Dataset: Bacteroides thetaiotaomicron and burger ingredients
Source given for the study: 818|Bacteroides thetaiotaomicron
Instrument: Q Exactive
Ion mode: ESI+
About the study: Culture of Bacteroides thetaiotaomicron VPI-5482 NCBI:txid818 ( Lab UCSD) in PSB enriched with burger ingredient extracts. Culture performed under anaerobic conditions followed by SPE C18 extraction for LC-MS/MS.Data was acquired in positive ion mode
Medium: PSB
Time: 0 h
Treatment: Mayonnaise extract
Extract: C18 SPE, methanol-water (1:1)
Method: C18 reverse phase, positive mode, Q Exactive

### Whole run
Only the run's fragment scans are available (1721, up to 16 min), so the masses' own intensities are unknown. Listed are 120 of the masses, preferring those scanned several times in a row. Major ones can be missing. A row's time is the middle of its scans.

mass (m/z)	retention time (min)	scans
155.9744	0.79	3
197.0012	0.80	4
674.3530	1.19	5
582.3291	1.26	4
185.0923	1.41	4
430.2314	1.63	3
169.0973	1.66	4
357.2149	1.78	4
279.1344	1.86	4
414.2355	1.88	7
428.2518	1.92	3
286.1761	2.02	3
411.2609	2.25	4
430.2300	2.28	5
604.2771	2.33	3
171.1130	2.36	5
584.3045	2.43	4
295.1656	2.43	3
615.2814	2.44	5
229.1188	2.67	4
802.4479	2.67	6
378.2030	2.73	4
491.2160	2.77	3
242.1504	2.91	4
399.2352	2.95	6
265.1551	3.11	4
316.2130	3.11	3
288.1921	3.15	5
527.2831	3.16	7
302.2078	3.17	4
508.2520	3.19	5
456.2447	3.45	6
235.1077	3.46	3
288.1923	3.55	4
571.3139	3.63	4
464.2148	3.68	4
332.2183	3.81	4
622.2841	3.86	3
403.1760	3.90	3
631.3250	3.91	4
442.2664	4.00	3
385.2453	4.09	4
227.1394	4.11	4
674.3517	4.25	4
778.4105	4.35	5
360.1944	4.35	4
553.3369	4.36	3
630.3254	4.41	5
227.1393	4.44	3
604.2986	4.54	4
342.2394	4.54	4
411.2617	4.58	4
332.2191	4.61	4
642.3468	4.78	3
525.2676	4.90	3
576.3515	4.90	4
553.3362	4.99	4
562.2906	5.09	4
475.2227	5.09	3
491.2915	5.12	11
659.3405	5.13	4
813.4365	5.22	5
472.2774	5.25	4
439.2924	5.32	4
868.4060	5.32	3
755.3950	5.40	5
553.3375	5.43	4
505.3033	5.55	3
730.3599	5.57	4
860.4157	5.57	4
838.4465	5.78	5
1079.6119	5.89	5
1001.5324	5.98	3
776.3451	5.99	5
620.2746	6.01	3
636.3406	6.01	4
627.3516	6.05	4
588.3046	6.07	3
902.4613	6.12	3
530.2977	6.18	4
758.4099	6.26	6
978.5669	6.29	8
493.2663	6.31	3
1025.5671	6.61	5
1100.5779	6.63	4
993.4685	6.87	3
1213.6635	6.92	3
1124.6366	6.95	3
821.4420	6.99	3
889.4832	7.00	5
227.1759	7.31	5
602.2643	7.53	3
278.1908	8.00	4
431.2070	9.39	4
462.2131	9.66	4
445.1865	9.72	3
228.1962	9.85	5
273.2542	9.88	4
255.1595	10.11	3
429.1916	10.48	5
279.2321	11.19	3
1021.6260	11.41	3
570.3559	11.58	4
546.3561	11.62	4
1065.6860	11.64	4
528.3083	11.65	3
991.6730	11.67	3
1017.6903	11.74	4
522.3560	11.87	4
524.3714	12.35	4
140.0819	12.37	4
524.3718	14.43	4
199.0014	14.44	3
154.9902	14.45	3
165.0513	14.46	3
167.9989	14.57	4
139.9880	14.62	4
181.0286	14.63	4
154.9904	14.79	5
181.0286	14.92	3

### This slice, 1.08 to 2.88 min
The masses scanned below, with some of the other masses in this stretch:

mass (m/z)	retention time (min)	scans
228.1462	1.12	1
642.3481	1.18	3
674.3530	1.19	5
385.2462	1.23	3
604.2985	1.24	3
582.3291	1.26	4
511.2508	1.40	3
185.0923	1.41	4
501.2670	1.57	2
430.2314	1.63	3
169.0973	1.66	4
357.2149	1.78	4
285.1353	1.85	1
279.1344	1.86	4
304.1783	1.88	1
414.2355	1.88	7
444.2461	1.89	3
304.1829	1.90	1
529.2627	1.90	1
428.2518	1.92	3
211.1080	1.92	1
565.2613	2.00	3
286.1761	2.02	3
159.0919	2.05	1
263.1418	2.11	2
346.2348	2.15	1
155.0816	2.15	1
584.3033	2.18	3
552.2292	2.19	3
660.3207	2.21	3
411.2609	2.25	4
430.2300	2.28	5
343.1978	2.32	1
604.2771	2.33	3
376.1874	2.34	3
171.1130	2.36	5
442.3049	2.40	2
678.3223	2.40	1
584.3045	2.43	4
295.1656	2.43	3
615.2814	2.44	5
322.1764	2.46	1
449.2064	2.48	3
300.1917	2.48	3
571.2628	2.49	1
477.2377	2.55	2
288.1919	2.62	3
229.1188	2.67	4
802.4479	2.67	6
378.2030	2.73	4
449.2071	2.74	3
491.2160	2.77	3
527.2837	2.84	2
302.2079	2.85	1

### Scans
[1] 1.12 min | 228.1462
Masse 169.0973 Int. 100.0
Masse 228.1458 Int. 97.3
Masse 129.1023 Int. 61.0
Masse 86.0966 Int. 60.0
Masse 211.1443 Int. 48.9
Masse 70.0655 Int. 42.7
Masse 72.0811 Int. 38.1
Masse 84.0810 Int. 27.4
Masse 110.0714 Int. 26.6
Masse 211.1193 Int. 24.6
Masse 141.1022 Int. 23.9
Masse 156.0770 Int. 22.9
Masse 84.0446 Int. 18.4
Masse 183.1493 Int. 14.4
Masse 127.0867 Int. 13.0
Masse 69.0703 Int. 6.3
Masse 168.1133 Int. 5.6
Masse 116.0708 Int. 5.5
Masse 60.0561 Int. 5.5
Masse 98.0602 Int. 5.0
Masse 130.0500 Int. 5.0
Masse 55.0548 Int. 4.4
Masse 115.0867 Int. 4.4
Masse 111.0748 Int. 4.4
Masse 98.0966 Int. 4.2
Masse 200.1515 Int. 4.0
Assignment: Likely formula C9H17N5O2 ([M+H]+, ion C9H18N5O2+). This scan alone may not settle the call.
Candidates for C9H17N5O2 [M+H]+, with the chance of each:
- 0.11 CC1NC(=O)C(CCCNC(=N)N)NC1=O (in silico)
- 0.89 none of these
Peaks:
- m/z 55.0548 C4H7+
- m/z 69.0703 C5H9+
- m/z 70.0655 C4H8N+
- m/z 72.0811 C4H10N+
- m/z 84.0446 C4H6NO+
- m/z 84.0810 C5H10N+
- m/z 86.0966 C5H12N+
- m/z 98.0602 C5H8NO+
- m/z 98.0966 C6H12N+
- m/z 110.0714 C5H8N3+
- m/z 115.0867 C5H11N2O+
- m/z 116.0708 C5H10NO2+
- m/z 127.0867 C6H11N2O+
- m/z 129.1023 C6H13N2O+ (C3H5N3O lost)
- m/z 141.1022 C7H13N2O+ (C2H5N3O lost)
- m/z 156.0770 C6H10N3O2+ (C3H8N2 lost)
- m/z 168.1133 C8H14N3O+ (CH4N2O lost)
- m/z 169.0973 C8H13N2O2+ (CH5N3 lost)
- m/z 200.1515 C8H18N5O+ (CO lost)
- m/z 211.1193 C9H15N4O2+ (NH3 lost)
- m/z 228.1458 precursor

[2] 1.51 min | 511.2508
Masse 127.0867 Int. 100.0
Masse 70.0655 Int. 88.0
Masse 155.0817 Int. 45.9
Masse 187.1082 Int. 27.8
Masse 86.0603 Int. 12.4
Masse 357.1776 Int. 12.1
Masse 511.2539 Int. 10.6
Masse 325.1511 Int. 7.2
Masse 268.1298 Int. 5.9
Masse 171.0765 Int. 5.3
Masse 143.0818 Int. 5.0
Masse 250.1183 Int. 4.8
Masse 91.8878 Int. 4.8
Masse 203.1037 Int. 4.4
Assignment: Tentatively CC(NC(=O)C1CCCN1C(=O)CNC(=O)C1CC(O)CN1C(=O)C1CCCN1C(=O)CN)C(=O)O or a related isomer (C22H34N6O8, [M+H]+). Class: Polypeptides.
Peaks:
- m/z 70.0655 C4H8N+
- m/z 86.0603 C4H8NO+
- m/z 127.0867 C6H11N2O+
- m/z 143.0818 C6H11N2O2+
- m/z 155.0817 C7H11N2O2+
- m/z 171.0765 C7H11N2O3+
- m/z 187.1082 C8H15N2O3+
- m/z 250.1183 C12H16N3O3+
- m/z 268.1298 C12H18N3O4+
- m/z 325.1511 C14H21N4O5+
- m/z 357.1776 C15H25N4O6+
- m/z 511.2539 precursor

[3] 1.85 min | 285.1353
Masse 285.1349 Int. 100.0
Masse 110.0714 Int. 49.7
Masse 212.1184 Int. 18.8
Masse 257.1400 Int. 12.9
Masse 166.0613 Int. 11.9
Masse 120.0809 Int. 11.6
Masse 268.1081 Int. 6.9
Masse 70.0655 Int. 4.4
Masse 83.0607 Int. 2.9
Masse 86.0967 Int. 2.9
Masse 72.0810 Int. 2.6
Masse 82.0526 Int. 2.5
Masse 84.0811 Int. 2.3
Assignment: Likely CYCLO(-HIS-PHE), O=C1NC(Cc2cnc[nH]2)C(=O)NC1Cc1ccccc1 or a close isomer (C15H16N4O2, [M+H]+). Class: Carboxylic acids and derivatives.
Peaks:
- m/z 70.0655 C4H8N+
- m/z 72.0810 C4H10N+
- m/z 83.0607 C4H7N2+
- m/z 84.0811 C5H10N+
- m/z 86.0967 C5H12N+
- m/z 110.0714 C5H8N3+
- m/z 120.0809 C8H10N+
- m/z 166.0613 C7H8N3O2+
- m/z 212.1184 C13H14N3+ (C2H3NO2 lost)
- m/z 257.1400 C14H17N4O+ (CO lost)
- m/z 268.1081 C15H14N3O2+ (NH3 lost)
- m/z 285.1349 precursor

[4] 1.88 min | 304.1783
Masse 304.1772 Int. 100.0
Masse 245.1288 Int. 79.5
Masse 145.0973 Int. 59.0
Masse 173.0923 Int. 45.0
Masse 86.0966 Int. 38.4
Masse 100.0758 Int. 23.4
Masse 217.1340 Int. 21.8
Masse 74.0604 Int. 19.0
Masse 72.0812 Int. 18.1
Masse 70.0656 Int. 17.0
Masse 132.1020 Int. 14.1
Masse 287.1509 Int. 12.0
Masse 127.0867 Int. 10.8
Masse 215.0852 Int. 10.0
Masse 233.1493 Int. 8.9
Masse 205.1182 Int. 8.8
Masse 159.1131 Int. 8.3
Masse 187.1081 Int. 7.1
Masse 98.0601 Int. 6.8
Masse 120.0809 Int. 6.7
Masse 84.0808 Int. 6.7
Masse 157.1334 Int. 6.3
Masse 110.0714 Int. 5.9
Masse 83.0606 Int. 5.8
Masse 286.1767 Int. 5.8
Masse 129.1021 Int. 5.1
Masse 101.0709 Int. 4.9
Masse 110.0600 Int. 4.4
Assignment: Best ion formula, uncertain: C15H22N5O2+.
Candidates for C15H21N5O2 [M+H]+, with the chance of each:
- 0.17 N=C(N)NCCCC1NC(=O)C(Cc2ccccc2)NC1=O
- 0.83 none of these
Peaks:
- m/z 70.0656 C4H8N+
- m/z 72.0812 C4H10N+
- m/z 74.0604 C3H8NO+
- m/z 83.0606 C4H7N2+
- m/z 84.0808 C5H10N+
- m/z 86.0966 C5H12N+
- m/z 98.0601 C5H8NO+
- m/z 100.0758 C5H10NO+
- m/z 101.0709 C4H9N2O+
- m/z 110.0600 C6H8NO+
- m/z 110.0714 C5H8N3+
- m/z 120.0809 C8H10N+
- m/z 127.0867 C6H11N2O+
- m/z 129.1021 C6H13N2O+
- m/z 132.1020 C6H14NO2+
- m/z 145.0973 C6H13N2O2+
- m/z 157.1334 C8H17N2O+
- m/z 159.1131 C7H15N2O2+
- m/z 217.1340 C13H17N2O+ (C2H5N3O lost)
- m/z 245.1288 C14H17N2O2+ (CH5N3 lost)
- m/z 287.1509 C15H19N4O2+ (NH3 lost)
- m/z 304.1772 precursor

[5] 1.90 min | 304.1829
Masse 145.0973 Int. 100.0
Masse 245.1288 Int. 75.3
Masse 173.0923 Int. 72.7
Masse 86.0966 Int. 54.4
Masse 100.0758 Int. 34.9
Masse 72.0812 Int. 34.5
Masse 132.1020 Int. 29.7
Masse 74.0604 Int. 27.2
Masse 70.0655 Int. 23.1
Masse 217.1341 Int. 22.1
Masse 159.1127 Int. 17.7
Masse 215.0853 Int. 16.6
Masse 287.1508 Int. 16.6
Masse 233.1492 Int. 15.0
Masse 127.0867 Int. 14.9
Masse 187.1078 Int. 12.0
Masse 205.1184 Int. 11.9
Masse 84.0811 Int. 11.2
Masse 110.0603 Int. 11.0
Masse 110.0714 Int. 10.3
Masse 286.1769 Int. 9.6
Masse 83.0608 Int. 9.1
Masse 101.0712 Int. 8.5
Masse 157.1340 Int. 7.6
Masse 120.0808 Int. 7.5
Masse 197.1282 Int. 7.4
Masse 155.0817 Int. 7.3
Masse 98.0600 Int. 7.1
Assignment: By mass alone: 132.1020 C6H14NO2+, 120.0808 C8H10N+, 110.0714 C5H8N3+, 101.0712 C4H9N2O+, 100.0758 C5H10NO+, 98.0600 C5H8NO+, 86.0966 C5H12N+, 84.0811 C5H10N+, 83.0608 C4H7N2+, 74.0604 C3H8NO+, 72.0812 C4H10N+, 70.0655 C4H8N+. No formula scored well. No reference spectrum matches.

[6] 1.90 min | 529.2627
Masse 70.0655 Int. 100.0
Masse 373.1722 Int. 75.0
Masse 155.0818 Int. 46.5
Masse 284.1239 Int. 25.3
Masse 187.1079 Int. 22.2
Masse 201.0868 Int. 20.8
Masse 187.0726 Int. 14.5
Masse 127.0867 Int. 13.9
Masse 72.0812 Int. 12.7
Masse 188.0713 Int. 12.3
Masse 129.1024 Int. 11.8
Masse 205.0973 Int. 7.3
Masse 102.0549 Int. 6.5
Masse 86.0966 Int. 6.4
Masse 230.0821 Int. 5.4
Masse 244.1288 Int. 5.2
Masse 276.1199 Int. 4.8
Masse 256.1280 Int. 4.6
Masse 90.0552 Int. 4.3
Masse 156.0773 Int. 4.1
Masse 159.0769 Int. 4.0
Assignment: Likely formula C22H36N6O9 ([M+H]+, ion C22H37N6O9+).
Peaks:
- m/z 70.0655 C4H8N+
- m/z 72.0812 C4H10N+
- m/z 86.0966 C5H12N+
- m/z 90.0552 C3H8NO2+
- m/z 102.0549 C4H8NO2+
- m/z 127.0867 C6H11N2O+
- m/z 129.1024 C6H13N2O+
- m/z 155.0818 C7H11N2O2+
- m/z 156.0773 C6H10N3O2+
- m/z 159.0769 C6H11N2O3+
- m/z 187.0726 C8H7N6+
- m/z 187.1079 C8H15N2O3+
- m/z 188.0713 C11H10NO2+
- m/z 201.0868 C8H13N2O4+
- m/z 205.0973 C11H13N2O2+
- m/z 230.0821 C13H12NO3+
- m/z 244.1288 C10H18N3O4+
- m/z 276.1199 C10H18N3O6+
- m/z 284.1239 C12H18N3O5+
- m/z 373.1722 C15H25N4O7+

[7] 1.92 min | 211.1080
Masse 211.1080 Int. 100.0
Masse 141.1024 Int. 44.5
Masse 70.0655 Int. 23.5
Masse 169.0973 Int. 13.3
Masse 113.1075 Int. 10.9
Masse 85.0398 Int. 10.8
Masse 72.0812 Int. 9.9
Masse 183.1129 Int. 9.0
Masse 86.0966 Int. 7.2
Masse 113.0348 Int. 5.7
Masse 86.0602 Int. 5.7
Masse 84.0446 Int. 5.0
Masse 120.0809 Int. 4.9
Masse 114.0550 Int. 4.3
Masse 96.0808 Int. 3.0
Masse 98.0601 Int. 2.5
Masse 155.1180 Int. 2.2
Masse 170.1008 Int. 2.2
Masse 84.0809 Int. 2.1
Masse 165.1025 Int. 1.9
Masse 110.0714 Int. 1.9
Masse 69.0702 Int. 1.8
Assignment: Tentatively Cyclic-Pro-hyp, O=C1C2CC(O)CN2C(=O)C2CCCN12 or a related isomer (C10H14N2O3, [M+H]+). Class: Carboxylic acids and derivatives.
Peaks:
- m/z 69.0702 C5H9+
- m/z 70.0655 C4H8N+
- m/z 72.0812 C4H10N+
- m/z 84.0446 C4H6NO+
- m/z 84.0809 C5H10N+
- m/z 85.0398 C3H5N2O+
- m/z 86.0602 C4H8NO+
- m/z 86.0966 C5H12N+
- m/z 96.0808 C6H10N+
- m/z 98.0601 C5H8NO+
- m/z 113.0348 C4H5N2O2+ (C6H10O lost)
- m/z 113.1075 C6H13N2+ (C4H2O3 lost)
- m/z 114.0550 C5H8NO2+ (C5H7NO lost)
- m/z 120.0809 C8H10N+ (C2H5NO3 lost)
- m/z 141.1024 C7H13N2O+ (C3H2O2 lost)
- m/z 155.1180 C8H15N2O+ (C2O2 lost)
- m/z 165.1025 C9H13N2O+ (CH2O2 lost)
- m/z 169.0973 C8H13N2O2+ (C2H2O lost)
- m/z 183.1129 C9H15N2O2+ (CO lost)
- m/z 211.1080 precursor

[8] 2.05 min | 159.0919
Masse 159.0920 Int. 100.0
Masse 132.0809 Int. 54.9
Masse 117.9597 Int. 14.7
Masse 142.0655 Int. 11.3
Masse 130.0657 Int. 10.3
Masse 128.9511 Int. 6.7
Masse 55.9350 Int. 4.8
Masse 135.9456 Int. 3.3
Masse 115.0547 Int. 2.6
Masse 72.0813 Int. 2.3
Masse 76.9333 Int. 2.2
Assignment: Ion formula C10H11N2+; adduct and structure open. This scan alone may not settle the call.
Peaks:
- m/z 115.0547 C9H7+ (CH4N2 lost)
- m/z 130.0657 C9H8N+ (CH3N lost)
- m/z 132.0809 C9H10N+ (HCN lost)
- m/z 142.0655 C10H8N+ (NH3 lost)
- m/z 159.0920 precursor

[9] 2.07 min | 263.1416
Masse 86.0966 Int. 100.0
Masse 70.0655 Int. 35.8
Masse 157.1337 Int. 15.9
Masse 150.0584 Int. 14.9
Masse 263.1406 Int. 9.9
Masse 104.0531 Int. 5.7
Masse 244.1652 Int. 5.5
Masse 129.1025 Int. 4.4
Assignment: Likely formula C11H22N2O3S ([M+H]+, ion C11H23N2O3S+). Class: Carboxylic acids and derivatives.
Candidates for C11H22N2O3S [M+H]+, with the chance of each:
- 0.17 Leu-met, CSCCC(NC(=O)C(N)CC(C)C)C(=O)O
- 0.07 H-Ile-Met-OH, CCC(C)C(N)C(=O)NC(CCSC)C(=O)O
- 0.76 none of these
Peaks:
- m/z 70.0655 C4H8N+
- m/z 86.0966 C5H12N+
- m/z 104.0531 C4H10NS+
- m/z 129.1025 C6H13N2O+
- m/z 150.0584 C5H12NO2S+
- m/z 157.1337 C8H17N2O+
- m/z 263.1406 precursor

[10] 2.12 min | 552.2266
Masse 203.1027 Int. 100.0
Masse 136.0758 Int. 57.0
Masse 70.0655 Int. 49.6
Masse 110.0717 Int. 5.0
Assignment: By mass alone: 136.0758 C8H10NO+, 70.0655 C4H8N+. No formula scored well. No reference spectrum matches.

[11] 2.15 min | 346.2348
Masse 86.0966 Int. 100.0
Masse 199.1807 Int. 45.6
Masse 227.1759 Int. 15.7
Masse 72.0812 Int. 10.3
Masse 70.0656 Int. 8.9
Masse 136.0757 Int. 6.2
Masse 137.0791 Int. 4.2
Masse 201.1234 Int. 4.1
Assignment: Tentatively Leu-Leu-Thr, CC(C)CC(N)C(=O)NC(CC(C)C)C(=O)NC(C(=O)O)C(C)O or a related isomer (C16H31N3O5, [M+H]+). Class: Polypeptides.
Peaks:
- m/z 70.0656 C4H8N+
- m/z 72.0812 C4H10N+
- m/z 86.0966 C5H12N+
- m/z 136.0757 C8H10NO+
- m/z 199.1807 C11H23N2O+
- m/z 201.1234 C9H17N2O3+
- m/z 227.1759 C12H23N2O2+

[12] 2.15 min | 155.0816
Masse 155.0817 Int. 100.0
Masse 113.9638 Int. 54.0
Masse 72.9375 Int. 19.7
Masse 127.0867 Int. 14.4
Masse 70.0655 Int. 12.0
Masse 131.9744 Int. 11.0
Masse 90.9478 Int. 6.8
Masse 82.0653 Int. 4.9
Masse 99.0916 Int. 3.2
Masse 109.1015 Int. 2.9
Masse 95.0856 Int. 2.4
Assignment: Ion formula C7H11N2O2+; adduct and structure open.

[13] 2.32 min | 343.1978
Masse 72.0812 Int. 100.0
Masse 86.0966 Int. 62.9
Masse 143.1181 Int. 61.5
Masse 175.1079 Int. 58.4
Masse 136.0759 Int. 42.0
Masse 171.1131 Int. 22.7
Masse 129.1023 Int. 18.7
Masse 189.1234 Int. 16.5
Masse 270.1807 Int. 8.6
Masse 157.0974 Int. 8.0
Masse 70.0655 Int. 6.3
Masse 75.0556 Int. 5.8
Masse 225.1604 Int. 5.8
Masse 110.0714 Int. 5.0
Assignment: Likely formula C15H26N4O5 ([M+H]+, ion C15H27N4O5+). Class: Carboxylic acids and derivatives. This scan alone may not settle the call.
Candidates for C15H26N4O5 [M+H]+, with the chance of each:
- 0.24 Asn-Ile-Pro, CCC(C)C(NC(=O)C(N)CC(N)=O)C(=O)N1CCCC1C(=O)O
- 0.76 none of these
Peaks:
- m/z 70.0655 C4H8N+
- m/z 72.0812 C4H10N+
- m/z 75.0556 C2H7N2O+
- m/z 86.0966 C5H12N+
- m/z 110.0714 C5H8N3+
- m/z 129.1023 C6H13N2O+
- m/z 136.0759 C8H10NO+
- m/z 143.1181 C7H15N2O+
- m/z 157.0974 C7H13N2O2+
- m/z 171.1131 C8H15N2O2+
- m/z 175.1079 C7H15N2O3+
- m/z 189.1234 C8H17N2O3+
- m/z 225.1604 C12H21N2O2+
- m/z 270.1807 C13H24N3O3+ (C2H3NO2 lost)

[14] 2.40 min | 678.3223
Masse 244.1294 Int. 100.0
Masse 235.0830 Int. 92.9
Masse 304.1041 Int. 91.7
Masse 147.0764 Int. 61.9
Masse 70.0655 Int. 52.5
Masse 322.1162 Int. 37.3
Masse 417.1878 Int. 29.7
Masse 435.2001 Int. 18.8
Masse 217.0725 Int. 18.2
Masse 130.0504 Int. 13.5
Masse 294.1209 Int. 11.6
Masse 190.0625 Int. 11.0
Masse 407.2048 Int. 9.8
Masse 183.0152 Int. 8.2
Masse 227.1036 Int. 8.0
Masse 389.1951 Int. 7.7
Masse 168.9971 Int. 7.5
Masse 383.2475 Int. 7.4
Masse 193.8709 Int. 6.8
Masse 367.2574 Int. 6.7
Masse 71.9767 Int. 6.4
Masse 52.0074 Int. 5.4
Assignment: Best ion formula, uncertain: C29H44N9O10+. Class: Polypeptides.
Peaks:
- m/z 70.0655 C4H8N+
- m/z 130.0504 C5H8NO3+
- m/z 147.0764 C5H11N2O3+
- m/z 183.0152 C5H3N4O4+
- m/z 190.0625 C11H10O3+•
- m/z 217.0725 C10H9N4O2+
- m/z 235.0830 C10H11N4O3+
- m/z 244.1294 C10H18N3O4+
- m/z 367.2574 C16H31N8O2+
- m/z 407.2048 C18H27N6O5+

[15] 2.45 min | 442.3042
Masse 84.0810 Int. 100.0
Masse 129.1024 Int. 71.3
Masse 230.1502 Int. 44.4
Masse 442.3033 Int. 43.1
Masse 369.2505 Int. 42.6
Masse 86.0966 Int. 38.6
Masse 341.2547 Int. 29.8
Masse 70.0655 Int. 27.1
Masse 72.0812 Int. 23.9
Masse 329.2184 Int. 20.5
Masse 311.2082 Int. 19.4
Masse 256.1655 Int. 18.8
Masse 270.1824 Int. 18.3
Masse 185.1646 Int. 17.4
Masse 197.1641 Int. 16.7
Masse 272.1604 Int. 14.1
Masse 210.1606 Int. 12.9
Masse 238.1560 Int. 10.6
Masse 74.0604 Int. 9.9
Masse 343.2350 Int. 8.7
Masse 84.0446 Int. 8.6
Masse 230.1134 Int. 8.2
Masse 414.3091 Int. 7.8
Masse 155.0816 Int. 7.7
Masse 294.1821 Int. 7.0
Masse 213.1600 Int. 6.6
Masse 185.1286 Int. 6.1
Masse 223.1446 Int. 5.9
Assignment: By mass alone: 155.0816 C7H11N2O2+, 129.1024 C6H13N2O+, 86.0966 C5H12N+, 84.0810 C5H10N+, 84.0446 C4H6NO+, 74.0604 C3H8NO+, 72.0812 C4H10N+, 70.0655 C4H8N+. No formula scored well. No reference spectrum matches.

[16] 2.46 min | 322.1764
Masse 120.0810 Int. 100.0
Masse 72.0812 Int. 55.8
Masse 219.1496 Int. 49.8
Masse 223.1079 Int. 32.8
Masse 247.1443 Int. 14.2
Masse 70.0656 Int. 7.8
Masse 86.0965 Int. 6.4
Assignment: Likely Val-Phe-Gly, CC(C)C(N)C(=O)NC(Cc1ccccc1)C(=O)NCC(=O)O or a close isomer (C16H23N3O4, [M+H]+). Class: Polypeptides.
Peaks:
- m/z 70.0656 C4H8N+
- m/z 72.0812 C4H10N+
- m/z 86.0965 C5H12N+
- m/z 120.0810 C8H10N+
- m/z 219.1496 C13H19N2O+
- m/z 223.1079 C11H15N2O3+ (C5H9NO lost)
- m/z 247.1443 C14H19N2O2+ (C2H5NO2 lost)

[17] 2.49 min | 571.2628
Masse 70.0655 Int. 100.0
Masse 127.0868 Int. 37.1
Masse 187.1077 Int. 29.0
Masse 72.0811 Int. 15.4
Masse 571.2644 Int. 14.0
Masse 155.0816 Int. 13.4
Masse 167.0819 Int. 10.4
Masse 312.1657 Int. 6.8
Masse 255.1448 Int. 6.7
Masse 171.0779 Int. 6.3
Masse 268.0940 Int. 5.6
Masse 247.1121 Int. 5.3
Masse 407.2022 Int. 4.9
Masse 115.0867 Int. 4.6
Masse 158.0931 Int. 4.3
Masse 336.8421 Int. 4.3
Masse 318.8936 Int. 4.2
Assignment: By mass alone: 167.0819 C8H11N2O2+, 155.0816 C7H11N2O2+, 127.0868 C6H11N2O+, 72.0811 C4H10N+, 70.0655 C4H8N+. Ranked ion formulas (unconfirmed): C28H40N2NaO9+, score 0.08. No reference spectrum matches.

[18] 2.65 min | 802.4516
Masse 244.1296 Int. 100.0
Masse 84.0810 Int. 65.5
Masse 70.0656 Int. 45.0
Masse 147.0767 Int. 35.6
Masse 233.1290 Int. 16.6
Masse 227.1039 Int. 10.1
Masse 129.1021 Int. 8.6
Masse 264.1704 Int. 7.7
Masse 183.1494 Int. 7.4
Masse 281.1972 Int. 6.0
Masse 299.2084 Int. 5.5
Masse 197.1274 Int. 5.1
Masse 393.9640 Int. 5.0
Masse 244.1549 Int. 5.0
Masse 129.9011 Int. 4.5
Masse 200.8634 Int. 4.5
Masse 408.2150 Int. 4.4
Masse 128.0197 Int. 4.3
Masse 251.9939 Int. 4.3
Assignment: Tentatively CC(NC(=O)C(N)CCCCN)C(=O)NC(C(=O)N1CCCC1C(=O)NC(Cc1ccc(O)cc1)C(=O)N1CCCC1C(=O)NC(CCC(N)=O)C(=O)O)C(C)C or a related isomer (C38H59N9O10, [M+H]+). Class: Carboxylic acids and derivatives.
Peaks:
- m/z 70.0656 C4H8N+
- m/z 84.0810 C5H10N+
- m/z 129.1021 C6H13N2O+
- m/z 147.0767 C5H11N2O3+
- m/z 183.1494 C10H19N2O+
- m/z 233.1290 C13H17N2O2+
- m/z 244.1296 C10H18N3O4+
- m/z 264.1704 C14H22N3O2+
- m/z 299.2084 C14H27N4O3+

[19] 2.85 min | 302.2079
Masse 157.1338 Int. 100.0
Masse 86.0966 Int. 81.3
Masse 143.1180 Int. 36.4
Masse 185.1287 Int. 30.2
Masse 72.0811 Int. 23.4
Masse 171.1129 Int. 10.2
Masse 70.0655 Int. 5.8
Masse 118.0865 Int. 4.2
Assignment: Tentatively Ala-Ile-Val, CCC(C)C(NC(=O)C(C)N)C(=O)NC(C(=O)O)C(C)C or a related isomer (C14H27N3O4, [M+H]+).
Peaks:
- m/z 70.0655 C4H8N+
- m/z 72.0811 C4H10N+
- m/z 86.0966 C5H12N+
- m/z 118.0865 C5H12NO2+
- m/z 143.1180 C7H15N2O+
- m/z 157.1338 C8H17N2O+
- m/z 171.1129 C8H15N2O2+
- m/z 185.1287 C9H17N2O2+

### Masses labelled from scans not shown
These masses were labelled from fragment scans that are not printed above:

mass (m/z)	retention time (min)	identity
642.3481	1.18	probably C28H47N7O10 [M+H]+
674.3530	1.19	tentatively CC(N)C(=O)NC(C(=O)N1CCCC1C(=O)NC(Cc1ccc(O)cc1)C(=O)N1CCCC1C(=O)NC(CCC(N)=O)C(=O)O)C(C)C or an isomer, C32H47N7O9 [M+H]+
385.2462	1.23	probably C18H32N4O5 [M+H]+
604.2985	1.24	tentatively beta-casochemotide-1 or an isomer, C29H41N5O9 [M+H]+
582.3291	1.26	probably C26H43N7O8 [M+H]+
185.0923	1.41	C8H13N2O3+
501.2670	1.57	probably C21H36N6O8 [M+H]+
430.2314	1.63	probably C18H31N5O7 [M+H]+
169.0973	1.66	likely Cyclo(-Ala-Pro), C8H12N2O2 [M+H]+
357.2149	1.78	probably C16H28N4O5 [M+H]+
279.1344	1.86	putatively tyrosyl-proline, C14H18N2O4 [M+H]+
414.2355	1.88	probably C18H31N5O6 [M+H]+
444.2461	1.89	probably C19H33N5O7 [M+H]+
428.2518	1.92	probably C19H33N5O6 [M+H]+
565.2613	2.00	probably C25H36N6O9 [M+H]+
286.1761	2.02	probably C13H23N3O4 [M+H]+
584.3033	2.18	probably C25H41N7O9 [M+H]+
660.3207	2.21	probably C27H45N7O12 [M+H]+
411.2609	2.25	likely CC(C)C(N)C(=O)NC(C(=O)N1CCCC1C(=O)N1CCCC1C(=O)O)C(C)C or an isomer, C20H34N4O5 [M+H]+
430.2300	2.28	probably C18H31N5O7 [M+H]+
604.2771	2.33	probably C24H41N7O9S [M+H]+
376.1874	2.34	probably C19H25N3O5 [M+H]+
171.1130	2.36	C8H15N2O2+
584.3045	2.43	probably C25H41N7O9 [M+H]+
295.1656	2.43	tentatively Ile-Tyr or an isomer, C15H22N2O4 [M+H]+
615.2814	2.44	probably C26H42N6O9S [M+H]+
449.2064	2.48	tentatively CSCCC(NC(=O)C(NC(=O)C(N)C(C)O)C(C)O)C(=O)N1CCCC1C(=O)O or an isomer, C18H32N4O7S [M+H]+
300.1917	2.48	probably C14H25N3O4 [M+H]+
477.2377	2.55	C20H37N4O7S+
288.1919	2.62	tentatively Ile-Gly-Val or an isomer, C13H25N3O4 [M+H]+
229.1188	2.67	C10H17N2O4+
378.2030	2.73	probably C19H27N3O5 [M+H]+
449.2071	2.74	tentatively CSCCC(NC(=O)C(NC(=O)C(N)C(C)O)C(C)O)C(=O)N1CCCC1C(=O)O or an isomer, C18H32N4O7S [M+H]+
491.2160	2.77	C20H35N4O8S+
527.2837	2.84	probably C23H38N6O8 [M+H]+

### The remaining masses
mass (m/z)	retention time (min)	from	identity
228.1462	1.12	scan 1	probably C9H17N5O2 [M+H]+
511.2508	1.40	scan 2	tentatively CC(NC(=O)C1CCCN1C(=O)CNC(=O)C1CC(O)CN1C(=O)C1CCCN1C(=O)CN)C(=O)O or an isomer, C22H34N6O8 [M+H]+
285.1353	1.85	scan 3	likely CYCLO(-HIS-PHE) or an isomer, C15H16N4O2 [M+H]+
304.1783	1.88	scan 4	tentatively C15H22N5O2+
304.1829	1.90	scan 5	unlabelled
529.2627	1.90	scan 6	probably C22H36N6O9 [M+H]+
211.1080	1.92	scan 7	tentatively Cyclic-Pro-hyp or an isomer, C10H14N2O3 [M+H]+
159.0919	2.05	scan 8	probably C10H11N2+
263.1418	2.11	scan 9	probably C11H22N2O3S [M+H]+
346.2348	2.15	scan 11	tentatively Leu-Leu-Thr or an isomer, C16H31N3O5 [M+H]+
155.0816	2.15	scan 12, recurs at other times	probably C7H11N2O2+ (perhaps background, or a peak's tail)
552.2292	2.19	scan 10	unlabelled
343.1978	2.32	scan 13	probably C15H26N4O5 [M+H]+
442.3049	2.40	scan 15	unlabelled
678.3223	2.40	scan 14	tentatively C29H44N9O10+
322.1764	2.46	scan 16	likely Val-Phe-Gly or an isomer, C16H23N3O4 [M+H]+
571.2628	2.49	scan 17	unlabelled
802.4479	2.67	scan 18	tentatively CC(NC(=O)C(N)CCCCN)C(=O)NC(C(=O)N1CCCC1C(=O)NC(Cc1ccc(O)cc1)C(=O)N1CCCC1C(=O)NC(CCC(N)=O)C(=O)O)C(C)C or an isomer, C38H59N9O10 [M+H]+
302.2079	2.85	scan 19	tentatively Ala-Ile-Val or an isomer, C14H27N3O4 [M+H]+